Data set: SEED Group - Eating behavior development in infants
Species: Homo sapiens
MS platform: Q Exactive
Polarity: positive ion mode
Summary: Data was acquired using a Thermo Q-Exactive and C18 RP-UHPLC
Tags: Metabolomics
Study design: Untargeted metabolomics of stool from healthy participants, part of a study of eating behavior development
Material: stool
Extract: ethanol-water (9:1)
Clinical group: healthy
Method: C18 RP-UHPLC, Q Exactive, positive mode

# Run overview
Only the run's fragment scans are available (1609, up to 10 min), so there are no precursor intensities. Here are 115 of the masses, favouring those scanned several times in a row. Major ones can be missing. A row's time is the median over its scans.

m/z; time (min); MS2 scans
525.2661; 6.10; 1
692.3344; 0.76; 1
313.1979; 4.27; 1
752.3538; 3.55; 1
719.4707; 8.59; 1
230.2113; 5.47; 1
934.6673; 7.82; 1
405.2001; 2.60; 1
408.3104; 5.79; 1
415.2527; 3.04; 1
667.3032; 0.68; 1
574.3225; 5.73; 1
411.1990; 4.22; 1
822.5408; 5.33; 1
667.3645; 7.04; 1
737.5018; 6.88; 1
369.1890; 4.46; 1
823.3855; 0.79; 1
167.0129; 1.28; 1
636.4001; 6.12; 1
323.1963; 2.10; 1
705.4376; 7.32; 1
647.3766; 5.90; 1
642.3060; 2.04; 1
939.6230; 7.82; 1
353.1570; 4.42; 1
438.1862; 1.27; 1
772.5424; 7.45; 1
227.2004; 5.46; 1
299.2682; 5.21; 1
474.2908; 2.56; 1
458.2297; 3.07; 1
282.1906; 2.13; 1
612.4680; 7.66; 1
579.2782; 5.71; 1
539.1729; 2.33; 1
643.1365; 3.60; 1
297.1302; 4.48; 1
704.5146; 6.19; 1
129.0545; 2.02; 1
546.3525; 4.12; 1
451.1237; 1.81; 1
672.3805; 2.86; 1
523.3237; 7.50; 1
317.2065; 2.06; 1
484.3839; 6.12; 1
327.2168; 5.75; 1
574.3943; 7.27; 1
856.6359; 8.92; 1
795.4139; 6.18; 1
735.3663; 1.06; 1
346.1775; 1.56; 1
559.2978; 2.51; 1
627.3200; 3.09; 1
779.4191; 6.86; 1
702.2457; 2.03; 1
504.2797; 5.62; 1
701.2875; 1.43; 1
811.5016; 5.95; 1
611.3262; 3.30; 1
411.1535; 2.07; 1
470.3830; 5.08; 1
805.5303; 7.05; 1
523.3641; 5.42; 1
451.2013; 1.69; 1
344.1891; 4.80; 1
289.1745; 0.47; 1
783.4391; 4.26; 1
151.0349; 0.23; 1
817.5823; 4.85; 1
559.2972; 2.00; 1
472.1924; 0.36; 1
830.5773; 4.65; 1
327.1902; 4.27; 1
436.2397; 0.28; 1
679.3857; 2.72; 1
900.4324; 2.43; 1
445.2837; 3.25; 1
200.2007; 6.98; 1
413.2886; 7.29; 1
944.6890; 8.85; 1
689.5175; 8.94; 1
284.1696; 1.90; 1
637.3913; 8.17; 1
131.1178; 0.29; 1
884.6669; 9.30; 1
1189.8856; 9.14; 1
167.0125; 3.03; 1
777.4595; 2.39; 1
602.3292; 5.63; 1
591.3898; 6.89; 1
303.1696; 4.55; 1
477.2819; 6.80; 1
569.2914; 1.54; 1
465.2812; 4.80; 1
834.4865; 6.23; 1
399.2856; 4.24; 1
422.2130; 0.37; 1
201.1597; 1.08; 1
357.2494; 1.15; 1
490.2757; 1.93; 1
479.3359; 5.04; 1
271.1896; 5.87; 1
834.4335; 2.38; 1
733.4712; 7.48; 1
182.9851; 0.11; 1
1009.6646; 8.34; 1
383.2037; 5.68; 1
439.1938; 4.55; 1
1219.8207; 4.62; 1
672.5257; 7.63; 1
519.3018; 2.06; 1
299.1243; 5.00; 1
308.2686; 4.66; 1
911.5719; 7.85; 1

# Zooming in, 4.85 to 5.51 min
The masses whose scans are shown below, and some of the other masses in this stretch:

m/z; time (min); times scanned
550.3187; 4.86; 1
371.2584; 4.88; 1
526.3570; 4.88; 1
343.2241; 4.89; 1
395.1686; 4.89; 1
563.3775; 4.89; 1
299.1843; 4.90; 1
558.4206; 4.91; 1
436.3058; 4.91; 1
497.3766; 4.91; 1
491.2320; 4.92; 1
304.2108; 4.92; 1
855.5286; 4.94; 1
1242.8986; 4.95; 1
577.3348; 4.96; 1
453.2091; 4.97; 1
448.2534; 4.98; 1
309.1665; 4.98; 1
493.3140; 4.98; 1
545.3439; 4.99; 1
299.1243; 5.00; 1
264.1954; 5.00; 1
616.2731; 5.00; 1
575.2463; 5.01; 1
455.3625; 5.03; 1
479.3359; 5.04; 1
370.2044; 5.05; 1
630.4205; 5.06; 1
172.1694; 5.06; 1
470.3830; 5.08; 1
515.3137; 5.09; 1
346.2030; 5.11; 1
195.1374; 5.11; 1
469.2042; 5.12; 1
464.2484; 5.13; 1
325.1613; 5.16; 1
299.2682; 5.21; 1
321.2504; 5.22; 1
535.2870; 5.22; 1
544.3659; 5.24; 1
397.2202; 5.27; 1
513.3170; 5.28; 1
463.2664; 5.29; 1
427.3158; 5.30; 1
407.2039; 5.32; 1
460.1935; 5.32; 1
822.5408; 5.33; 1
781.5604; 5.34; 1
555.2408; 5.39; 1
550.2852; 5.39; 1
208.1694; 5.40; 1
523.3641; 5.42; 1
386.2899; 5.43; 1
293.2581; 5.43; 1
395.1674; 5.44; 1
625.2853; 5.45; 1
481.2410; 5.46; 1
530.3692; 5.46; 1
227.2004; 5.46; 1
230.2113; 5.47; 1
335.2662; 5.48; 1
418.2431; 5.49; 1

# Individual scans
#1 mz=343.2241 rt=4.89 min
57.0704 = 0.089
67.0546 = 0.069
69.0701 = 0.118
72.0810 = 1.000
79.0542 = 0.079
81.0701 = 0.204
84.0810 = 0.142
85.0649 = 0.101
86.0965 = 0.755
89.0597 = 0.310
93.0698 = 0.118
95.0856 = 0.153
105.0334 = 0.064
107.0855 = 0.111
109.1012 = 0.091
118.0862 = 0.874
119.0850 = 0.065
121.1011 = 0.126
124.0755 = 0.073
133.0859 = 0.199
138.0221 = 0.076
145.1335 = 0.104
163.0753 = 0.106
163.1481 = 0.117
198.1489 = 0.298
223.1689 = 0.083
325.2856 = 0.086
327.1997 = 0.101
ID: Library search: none. Ranked ion formulas (unconfirmed): C17H31N2O5+ 0.10. Fragments with one fitting formula: 118.0862 C5H12NO2+, 89.0597 C4H9O2+, 86.0965 C5H12N+, 81.0701 C6H9+, 72.0810 C4H10N+.

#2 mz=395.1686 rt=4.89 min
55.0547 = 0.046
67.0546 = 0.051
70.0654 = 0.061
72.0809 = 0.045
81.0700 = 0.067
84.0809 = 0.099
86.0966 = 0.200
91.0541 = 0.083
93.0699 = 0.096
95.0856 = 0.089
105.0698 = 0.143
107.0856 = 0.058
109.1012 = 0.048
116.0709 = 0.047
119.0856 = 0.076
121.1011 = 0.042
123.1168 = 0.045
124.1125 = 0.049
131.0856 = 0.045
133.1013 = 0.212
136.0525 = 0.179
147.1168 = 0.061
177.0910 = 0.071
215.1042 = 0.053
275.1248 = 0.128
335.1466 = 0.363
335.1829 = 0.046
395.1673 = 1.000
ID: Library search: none. Ranked ion formulas (unconfirmed): C14H28N4O7P+ 0.27. Mass differences fit C2H4O2 to 335.1466, C6H12O6 to 215.1042. Fragments with one fitting formula: 105.0698 C8H9+, 95.0856 C7H11+, 93.0699 C7H9+, 86.0966 C5H12N+, 84.0809 C5H10N+.

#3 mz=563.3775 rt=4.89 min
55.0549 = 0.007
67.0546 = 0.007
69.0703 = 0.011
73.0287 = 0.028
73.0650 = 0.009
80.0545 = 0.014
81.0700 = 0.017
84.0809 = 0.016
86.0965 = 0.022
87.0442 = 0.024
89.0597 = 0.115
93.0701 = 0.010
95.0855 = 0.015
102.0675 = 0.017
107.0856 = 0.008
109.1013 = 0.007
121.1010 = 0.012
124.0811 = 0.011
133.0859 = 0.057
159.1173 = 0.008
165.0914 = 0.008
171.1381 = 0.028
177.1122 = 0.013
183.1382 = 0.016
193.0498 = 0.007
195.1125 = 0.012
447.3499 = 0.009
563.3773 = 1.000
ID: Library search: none. No formula scored well. Fragments with one fitting formula: 171.1381 C10H19O2+, 89.0597 C4H9O2+, 87.0442 C4H7O2+, 86.0965 C5H12N+, 73.0287 C3H5O2+.

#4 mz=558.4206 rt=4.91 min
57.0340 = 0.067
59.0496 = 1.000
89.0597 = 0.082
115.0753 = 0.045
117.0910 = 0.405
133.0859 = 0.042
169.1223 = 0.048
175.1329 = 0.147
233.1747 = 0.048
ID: Likely PPG (9), CC(O)COC(C)COC(C)COC(C)COC(C)COC(C)COC(C)COC(C)COC(C)CO (C27H56O10, [M+NH4]+). (p = 0.82). Likely class: Organooxygen compounds.
Candidates for C27H56O10 [M+NH4]+, with the chance of each: PPG (9), CC(O)COC(C)COC(C)COC(C)COC(C)COC(C)COC(C)COC(C)COC(C)CO (0.82); other (0.18)

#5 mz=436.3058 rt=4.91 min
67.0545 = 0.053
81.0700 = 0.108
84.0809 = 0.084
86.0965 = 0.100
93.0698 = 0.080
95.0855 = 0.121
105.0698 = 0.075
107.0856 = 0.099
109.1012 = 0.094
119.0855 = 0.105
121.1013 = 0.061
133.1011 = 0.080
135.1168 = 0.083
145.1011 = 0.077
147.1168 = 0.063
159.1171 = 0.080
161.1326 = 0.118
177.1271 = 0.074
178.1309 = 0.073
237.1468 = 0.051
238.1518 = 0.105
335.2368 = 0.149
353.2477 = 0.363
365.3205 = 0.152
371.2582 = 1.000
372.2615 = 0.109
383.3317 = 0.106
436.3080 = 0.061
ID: Best ion formula, uncertain: C25H42NO5+. This scan alone may not settle the call. (p = 0.88)

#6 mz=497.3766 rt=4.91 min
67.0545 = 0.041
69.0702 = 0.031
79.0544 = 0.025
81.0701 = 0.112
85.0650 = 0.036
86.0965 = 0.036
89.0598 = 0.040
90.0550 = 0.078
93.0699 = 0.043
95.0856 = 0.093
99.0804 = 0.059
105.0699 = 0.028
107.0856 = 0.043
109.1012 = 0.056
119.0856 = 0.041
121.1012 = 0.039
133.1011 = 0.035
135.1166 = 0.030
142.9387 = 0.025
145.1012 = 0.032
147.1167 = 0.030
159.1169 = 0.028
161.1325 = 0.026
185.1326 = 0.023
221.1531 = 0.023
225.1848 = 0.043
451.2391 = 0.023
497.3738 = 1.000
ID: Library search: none. No formula scored well. Fragments with one fitting formula: 109.1012 C8H13+, 99.0804 C6H11O+, 95.0856 C7H11+, 90.0550 C3H8NO2+, 81.0701 C6H9+.

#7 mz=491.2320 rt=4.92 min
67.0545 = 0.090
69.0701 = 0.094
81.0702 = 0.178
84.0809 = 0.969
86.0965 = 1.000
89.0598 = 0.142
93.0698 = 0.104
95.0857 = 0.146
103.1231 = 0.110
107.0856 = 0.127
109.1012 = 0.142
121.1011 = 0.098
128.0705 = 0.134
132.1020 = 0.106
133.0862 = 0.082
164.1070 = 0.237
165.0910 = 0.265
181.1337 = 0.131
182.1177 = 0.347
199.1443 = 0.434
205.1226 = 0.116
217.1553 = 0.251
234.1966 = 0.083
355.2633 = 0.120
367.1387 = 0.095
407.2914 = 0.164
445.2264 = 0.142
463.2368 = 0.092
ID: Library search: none. Ranked ion formulas (unconfirmed): C32H31N2O3+ 0.55. Top candidate: [M+H]+ of C32H30N2O3. Mass differences fit CH2O2 to 445.2264. Fragments with one fitting formula: 164.1070 C10H14NO+, 95.0857 C7H11+, 86.0965 C5H12N+, 84.0809 C5H10N+, 81.0702 C6H9+.

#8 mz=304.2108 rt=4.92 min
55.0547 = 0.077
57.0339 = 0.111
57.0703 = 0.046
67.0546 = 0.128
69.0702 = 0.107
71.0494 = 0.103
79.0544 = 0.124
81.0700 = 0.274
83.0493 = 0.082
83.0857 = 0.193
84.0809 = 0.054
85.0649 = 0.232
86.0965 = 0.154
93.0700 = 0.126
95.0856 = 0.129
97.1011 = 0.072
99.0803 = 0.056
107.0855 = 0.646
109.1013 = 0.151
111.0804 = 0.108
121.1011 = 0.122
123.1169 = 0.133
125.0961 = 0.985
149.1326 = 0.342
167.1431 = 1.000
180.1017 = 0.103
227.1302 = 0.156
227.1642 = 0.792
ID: C15H30NO5+; most likely C15H26O5 as [M+NH4]+. No structure assigned. (p = 0.79)

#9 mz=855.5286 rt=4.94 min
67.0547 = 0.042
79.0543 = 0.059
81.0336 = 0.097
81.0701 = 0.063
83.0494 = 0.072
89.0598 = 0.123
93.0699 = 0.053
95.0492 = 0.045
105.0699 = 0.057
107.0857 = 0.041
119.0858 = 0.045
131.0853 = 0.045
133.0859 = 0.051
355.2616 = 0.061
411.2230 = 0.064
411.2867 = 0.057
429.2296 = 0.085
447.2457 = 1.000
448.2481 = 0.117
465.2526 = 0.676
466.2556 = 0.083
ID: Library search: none. No formula scored well. Fragments with one fitting formula: 89.0598 C4H9O2+, 83.0494 C5H7O+, 81.0701 C6H9+, 81.0336 C5H5O+, 79.0543 C6H7+.

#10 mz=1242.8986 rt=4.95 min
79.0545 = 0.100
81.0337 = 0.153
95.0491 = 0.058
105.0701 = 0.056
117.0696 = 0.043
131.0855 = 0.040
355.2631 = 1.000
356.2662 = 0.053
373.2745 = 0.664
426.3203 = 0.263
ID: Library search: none. No formula scored well. Fragments with one fitting formula: 105.0701 C8H9+, 95.0491 C6H7O+, 81.0337 C5H5O+, 79.0545 C6H7+.

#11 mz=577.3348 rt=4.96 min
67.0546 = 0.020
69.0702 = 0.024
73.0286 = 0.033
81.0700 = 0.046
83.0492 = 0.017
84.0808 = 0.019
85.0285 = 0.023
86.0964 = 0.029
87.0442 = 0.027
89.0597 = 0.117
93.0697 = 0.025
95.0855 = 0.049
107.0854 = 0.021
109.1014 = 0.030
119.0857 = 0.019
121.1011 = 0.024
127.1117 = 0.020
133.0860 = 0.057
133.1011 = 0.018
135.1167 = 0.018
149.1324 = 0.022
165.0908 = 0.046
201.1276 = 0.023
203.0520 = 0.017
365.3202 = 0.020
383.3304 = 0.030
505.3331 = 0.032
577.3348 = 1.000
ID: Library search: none. No formula scored well. Fragments with one fitting formula: 109.1014 C8H13+, 95.0855 C7H11+, 89.0597 C4H9O2+, 81.0700 C6H9+, 73.0286 C3H5O2+.

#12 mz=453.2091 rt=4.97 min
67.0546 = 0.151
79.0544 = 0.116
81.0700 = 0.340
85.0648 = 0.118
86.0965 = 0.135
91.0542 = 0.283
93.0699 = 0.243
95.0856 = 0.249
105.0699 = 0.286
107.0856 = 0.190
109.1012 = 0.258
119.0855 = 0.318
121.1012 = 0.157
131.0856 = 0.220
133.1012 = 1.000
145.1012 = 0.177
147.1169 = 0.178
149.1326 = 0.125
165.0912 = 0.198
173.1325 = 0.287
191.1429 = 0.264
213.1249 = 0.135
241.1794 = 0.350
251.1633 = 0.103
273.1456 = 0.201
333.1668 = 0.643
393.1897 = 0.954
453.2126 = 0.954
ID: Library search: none. No formula scored well. Mass differences fit C2H4O2 to 393.1897, C6H12O6 to 273.1456. Fragments with one fitting formula: 173.1325 C13H17+, 119.0855 C9H11+, 105.0699 C8H9+, 91.0542 C7H7+, 81.0700 C6H9+.

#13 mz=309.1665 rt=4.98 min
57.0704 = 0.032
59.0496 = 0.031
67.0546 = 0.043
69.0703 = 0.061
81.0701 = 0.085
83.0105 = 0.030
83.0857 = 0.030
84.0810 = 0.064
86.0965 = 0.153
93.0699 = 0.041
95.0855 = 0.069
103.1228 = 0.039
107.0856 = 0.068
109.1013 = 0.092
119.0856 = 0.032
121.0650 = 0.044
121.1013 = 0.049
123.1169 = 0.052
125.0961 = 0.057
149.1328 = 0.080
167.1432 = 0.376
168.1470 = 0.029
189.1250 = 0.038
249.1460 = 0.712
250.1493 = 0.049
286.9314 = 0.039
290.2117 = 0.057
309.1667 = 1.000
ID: Appears at about the same time as scan 8, and together they fit one molecule, C15H26O5, as [M+NH4]+ there and [M+Na]+ here. Going by this scan only: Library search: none. Ranked ion formulas (unconfirmed): C13H21N6O3+ 0.15. Mass differences fit C2H4O2 to 249.1460. Fragments with one fitting formula: 167.1432 C11H19O+, 149.1328 C11H17+, 109.1013 C8H13+, 86.0965 C5H12N+, 81.0701 C6H9+.

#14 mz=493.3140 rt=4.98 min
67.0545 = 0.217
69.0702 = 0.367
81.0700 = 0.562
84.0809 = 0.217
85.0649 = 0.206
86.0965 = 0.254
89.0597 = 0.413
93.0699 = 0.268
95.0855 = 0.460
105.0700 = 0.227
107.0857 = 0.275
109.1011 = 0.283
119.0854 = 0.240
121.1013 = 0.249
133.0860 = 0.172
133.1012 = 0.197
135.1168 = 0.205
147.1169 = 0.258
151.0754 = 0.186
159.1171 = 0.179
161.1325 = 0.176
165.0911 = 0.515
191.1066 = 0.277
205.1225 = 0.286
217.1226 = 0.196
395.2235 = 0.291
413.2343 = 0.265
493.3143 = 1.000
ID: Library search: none. No formula scored well. Fragments with one fitting formula: 109.1011 C8H13+, 95.0855 C7H11+, 89.0597 C4H9O2+, 81.0700 C6H9+, 69.0702 C5H9+.

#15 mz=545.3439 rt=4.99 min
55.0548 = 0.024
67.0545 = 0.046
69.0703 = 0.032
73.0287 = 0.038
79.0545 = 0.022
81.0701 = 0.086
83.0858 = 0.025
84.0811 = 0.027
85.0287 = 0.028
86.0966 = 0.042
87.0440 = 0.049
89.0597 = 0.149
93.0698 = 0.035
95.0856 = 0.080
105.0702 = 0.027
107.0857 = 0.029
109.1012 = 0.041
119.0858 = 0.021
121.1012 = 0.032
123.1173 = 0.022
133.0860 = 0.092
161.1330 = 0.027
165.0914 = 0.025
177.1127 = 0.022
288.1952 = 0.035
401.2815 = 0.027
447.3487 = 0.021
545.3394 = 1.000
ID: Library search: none. Ranked ion formulas (unconfirmed): C27H49N2O9+ 0.24. Fragments with one fitting formula: 95.0856 C7H11+, 89.0597 C4H9O2+, 87.0440 C4H7O2+, 81.0701 C6H9+, 67.0545 C5H7+.

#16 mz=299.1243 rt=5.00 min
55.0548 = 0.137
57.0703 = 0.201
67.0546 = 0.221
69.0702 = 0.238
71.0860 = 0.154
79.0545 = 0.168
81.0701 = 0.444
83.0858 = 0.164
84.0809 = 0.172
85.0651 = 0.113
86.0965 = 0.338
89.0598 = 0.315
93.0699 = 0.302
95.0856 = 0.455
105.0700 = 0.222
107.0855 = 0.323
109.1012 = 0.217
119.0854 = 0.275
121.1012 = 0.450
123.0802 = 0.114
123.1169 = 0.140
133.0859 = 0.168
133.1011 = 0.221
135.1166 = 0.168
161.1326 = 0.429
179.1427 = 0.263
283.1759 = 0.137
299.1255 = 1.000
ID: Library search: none. Ranked ion formulas (unconfirmed): C13H19N2O6+ 0.26. Fragments with one fitting formula: 161.1326 C12H17+, 121.1012 C9H13+, 95.0856 C7H11+, 86.0965 C5H12N+, 81.0701 C6H9+.

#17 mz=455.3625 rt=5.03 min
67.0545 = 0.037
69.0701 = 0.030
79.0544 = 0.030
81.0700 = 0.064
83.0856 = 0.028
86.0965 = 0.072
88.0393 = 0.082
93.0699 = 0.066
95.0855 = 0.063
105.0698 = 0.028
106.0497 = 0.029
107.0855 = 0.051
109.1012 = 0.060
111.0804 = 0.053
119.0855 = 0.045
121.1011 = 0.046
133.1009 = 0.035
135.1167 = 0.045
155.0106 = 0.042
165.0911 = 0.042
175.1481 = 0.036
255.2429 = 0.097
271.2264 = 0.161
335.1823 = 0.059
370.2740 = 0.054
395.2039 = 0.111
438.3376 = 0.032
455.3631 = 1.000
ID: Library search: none. No formula scored well. Mass differences fit NH3 to 438.3376. Fragments with one fitting formula: 95.0855 C7H11+, 93.0699 C7H9+, 88.0393 C3H6NO2+, 86.0965 C5H12N+, 81.0700 C6H9+.

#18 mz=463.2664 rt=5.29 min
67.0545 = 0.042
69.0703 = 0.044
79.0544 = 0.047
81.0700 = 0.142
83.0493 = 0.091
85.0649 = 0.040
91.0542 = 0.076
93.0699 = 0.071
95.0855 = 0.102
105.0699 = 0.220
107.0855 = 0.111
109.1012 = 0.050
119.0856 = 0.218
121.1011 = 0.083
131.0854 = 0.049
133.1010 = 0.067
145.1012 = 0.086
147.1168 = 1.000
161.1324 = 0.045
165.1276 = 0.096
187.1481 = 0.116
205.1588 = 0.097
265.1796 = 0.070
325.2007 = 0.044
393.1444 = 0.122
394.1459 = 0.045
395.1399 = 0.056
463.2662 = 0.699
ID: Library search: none. Ranked ion formulas (unconfirmed): C26H39O7+ 0.49; C21H39N2O9+ 0.11. Fragments with one fitting formula: 147.1168 C11H15+, 119.0856 C9H11+, 107.0855 C8H11+, 105.0699 C8H9+, 81.0700 C6H9+.

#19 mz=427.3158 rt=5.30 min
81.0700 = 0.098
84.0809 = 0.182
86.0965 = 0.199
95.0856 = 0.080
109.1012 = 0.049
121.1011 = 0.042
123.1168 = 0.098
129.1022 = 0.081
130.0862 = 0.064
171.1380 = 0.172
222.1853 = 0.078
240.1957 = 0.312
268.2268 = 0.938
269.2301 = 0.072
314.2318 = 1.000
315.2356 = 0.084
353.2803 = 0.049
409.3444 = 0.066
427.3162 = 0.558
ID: Best ion formula, uncertain: C23H43N2O5+. (p = 0.59)

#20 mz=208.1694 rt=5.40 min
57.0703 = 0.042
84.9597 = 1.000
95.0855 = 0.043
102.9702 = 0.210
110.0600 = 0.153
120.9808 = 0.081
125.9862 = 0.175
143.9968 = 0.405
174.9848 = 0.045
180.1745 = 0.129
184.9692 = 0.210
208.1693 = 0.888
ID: Composition C13H22NO+; not identified further. This scan alone may not settle the call. Much of the strong signal is not assigned to this ion.

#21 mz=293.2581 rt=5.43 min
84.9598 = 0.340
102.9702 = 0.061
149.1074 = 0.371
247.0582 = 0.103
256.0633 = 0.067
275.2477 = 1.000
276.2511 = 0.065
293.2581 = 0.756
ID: Best ion formula, uncertain: C18H33N2O+. (p = 0.70)

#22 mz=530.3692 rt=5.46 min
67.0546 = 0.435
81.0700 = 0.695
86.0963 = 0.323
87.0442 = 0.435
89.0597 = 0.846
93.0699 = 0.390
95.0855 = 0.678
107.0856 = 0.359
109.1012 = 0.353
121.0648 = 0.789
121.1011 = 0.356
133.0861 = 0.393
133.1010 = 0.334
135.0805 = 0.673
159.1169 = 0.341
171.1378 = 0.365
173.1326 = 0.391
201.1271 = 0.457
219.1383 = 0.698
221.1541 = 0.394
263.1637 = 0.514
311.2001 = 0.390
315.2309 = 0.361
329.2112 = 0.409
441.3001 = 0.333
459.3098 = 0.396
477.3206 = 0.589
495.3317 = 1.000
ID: Best ion formula, uncertain: C28H52NO8+. This ion alone may not settle the call. (p = 0.78)

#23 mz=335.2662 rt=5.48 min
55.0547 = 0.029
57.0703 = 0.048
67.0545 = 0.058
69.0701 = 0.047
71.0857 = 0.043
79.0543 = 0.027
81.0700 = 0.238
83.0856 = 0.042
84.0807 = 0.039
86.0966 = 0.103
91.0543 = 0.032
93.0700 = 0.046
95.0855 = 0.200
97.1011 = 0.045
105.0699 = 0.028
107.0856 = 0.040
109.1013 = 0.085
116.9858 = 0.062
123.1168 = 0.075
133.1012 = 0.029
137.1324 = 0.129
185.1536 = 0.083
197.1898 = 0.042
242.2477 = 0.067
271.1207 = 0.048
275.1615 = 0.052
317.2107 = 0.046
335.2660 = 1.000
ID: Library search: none. No formula scored well. Fragments with one fitting formula: 137.1324 C10H17+, 109.1013 C8H13+, 95.0855 C7H11+, 86.0966 C5H12N+, 81.0700 C6H9+.

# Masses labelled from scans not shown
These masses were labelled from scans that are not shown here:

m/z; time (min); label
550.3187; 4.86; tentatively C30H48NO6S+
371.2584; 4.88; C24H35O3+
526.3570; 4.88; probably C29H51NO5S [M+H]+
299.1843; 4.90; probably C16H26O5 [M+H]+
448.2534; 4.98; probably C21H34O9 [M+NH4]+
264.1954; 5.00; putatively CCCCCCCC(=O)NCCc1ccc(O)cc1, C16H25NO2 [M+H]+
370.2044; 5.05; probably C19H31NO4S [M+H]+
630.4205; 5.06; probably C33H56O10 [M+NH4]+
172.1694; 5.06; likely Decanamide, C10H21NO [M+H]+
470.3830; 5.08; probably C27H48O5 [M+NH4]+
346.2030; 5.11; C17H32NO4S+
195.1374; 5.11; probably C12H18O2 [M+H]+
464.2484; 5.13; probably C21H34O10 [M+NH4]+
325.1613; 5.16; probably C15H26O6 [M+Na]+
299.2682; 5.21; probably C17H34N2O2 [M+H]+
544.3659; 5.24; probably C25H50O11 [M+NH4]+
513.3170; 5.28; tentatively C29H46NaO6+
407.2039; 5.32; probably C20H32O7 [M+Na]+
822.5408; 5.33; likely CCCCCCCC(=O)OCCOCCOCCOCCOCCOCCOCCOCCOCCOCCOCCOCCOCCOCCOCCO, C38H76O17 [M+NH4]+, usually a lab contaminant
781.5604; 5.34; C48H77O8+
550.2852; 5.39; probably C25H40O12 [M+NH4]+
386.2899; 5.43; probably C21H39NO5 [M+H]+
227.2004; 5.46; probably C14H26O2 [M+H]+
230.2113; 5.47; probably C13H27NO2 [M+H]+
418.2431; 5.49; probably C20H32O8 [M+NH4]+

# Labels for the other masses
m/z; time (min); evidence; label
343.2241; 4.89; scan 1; unknown
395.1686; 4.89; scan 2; unknown
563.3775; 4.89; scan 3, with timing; probably [M+Na]+ of the molecule that gives 558.4206 (likely PPG (9)), usually a lab contaminant
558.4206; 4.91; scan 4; likely PPG (9), C27H56O10 [M+NH4]+, usually a lab contaminant
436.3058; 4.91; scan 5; tentatively C25H42NO5+
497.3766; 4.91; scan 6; unknown
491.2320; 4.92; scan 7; unknown
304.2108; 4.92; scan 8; probably C15H26O5 [M+NH4]+
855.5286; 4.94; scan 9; unknown
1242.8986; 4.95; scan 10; unknown
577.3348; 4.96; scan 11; unknown
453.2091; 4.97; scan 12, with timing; probably [M+Na]+ of the molecule that gives 448.2534 (C21H34O9)
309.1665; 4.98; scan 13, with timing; probably [M+Na]+ of the molecule that gives 304.2108 (C15H26O5)
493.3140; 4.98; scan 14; unknown
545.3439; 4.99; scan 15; unknown
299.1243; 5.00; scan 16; unknown
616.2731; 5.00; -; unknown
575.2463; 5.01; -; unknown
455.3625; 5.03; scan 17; unknown
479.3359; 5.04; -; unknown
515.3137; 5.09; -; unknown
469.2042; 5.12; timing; probably [M+Na]+ of the molecule that gives 464.2484 (C21H34O10)
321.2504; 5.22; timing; probably [M+Na]+ of the molecule that gives 299.2682 (C17H34N2O2)
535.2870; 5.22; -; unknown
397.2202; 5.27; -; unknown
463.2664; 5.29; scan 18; unknown
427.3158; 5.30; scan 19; tentatively C23H43N2O5+
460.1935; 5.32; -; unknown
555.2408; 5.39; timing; probably [M+Na]+ of the molecule that gives 550.2852 (C25H40O12)
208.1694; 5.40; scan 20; probably C13H22NO+ (the spectrum may be mixed)
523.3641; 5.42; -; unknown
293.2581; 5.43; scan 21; tentatively C18H33N2O+
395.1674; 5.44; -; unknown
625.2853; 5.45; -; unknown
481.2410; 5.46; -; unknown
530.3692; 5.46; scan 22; tentatively C28H52NO8+
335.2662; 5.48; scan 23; unknown

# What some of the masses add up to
- At 4.91 min, 2 masses probably come from one molecule, likely PPG (9) (C27H56O10), usually a lab contaminant: 558.4206 [M+NH4]+ and 563.3775 [M+Na]+.
- At 4.92 min, 2 masses probably come from one molecule, C15H26O5: 304.2108 [M+NH4]+ and 309.1665 [M+Na]+.
- At 4.98 min, 2 masses probably come from one molecule, C21H34O9: 448.2534 [M+NH4]+ and 453.2091 [M+Na]+.
- At 5.13 min, 2 masses probably come from one molecule, C21H34O10: 464.2484 [M+NH4]+ and 469.2042 [M+Na]+.
- At 5.21 min, 2 masses probably come from one molecule, C17H34N2O2: 299.2682 [M+H]+ and 321.2504 [M+Na]+.
- At 5.39 min, 2 masses probably come from one molecule, C25H40O12: 550.2852 [M+NH4]+ and 555.2408 [M+Na]+.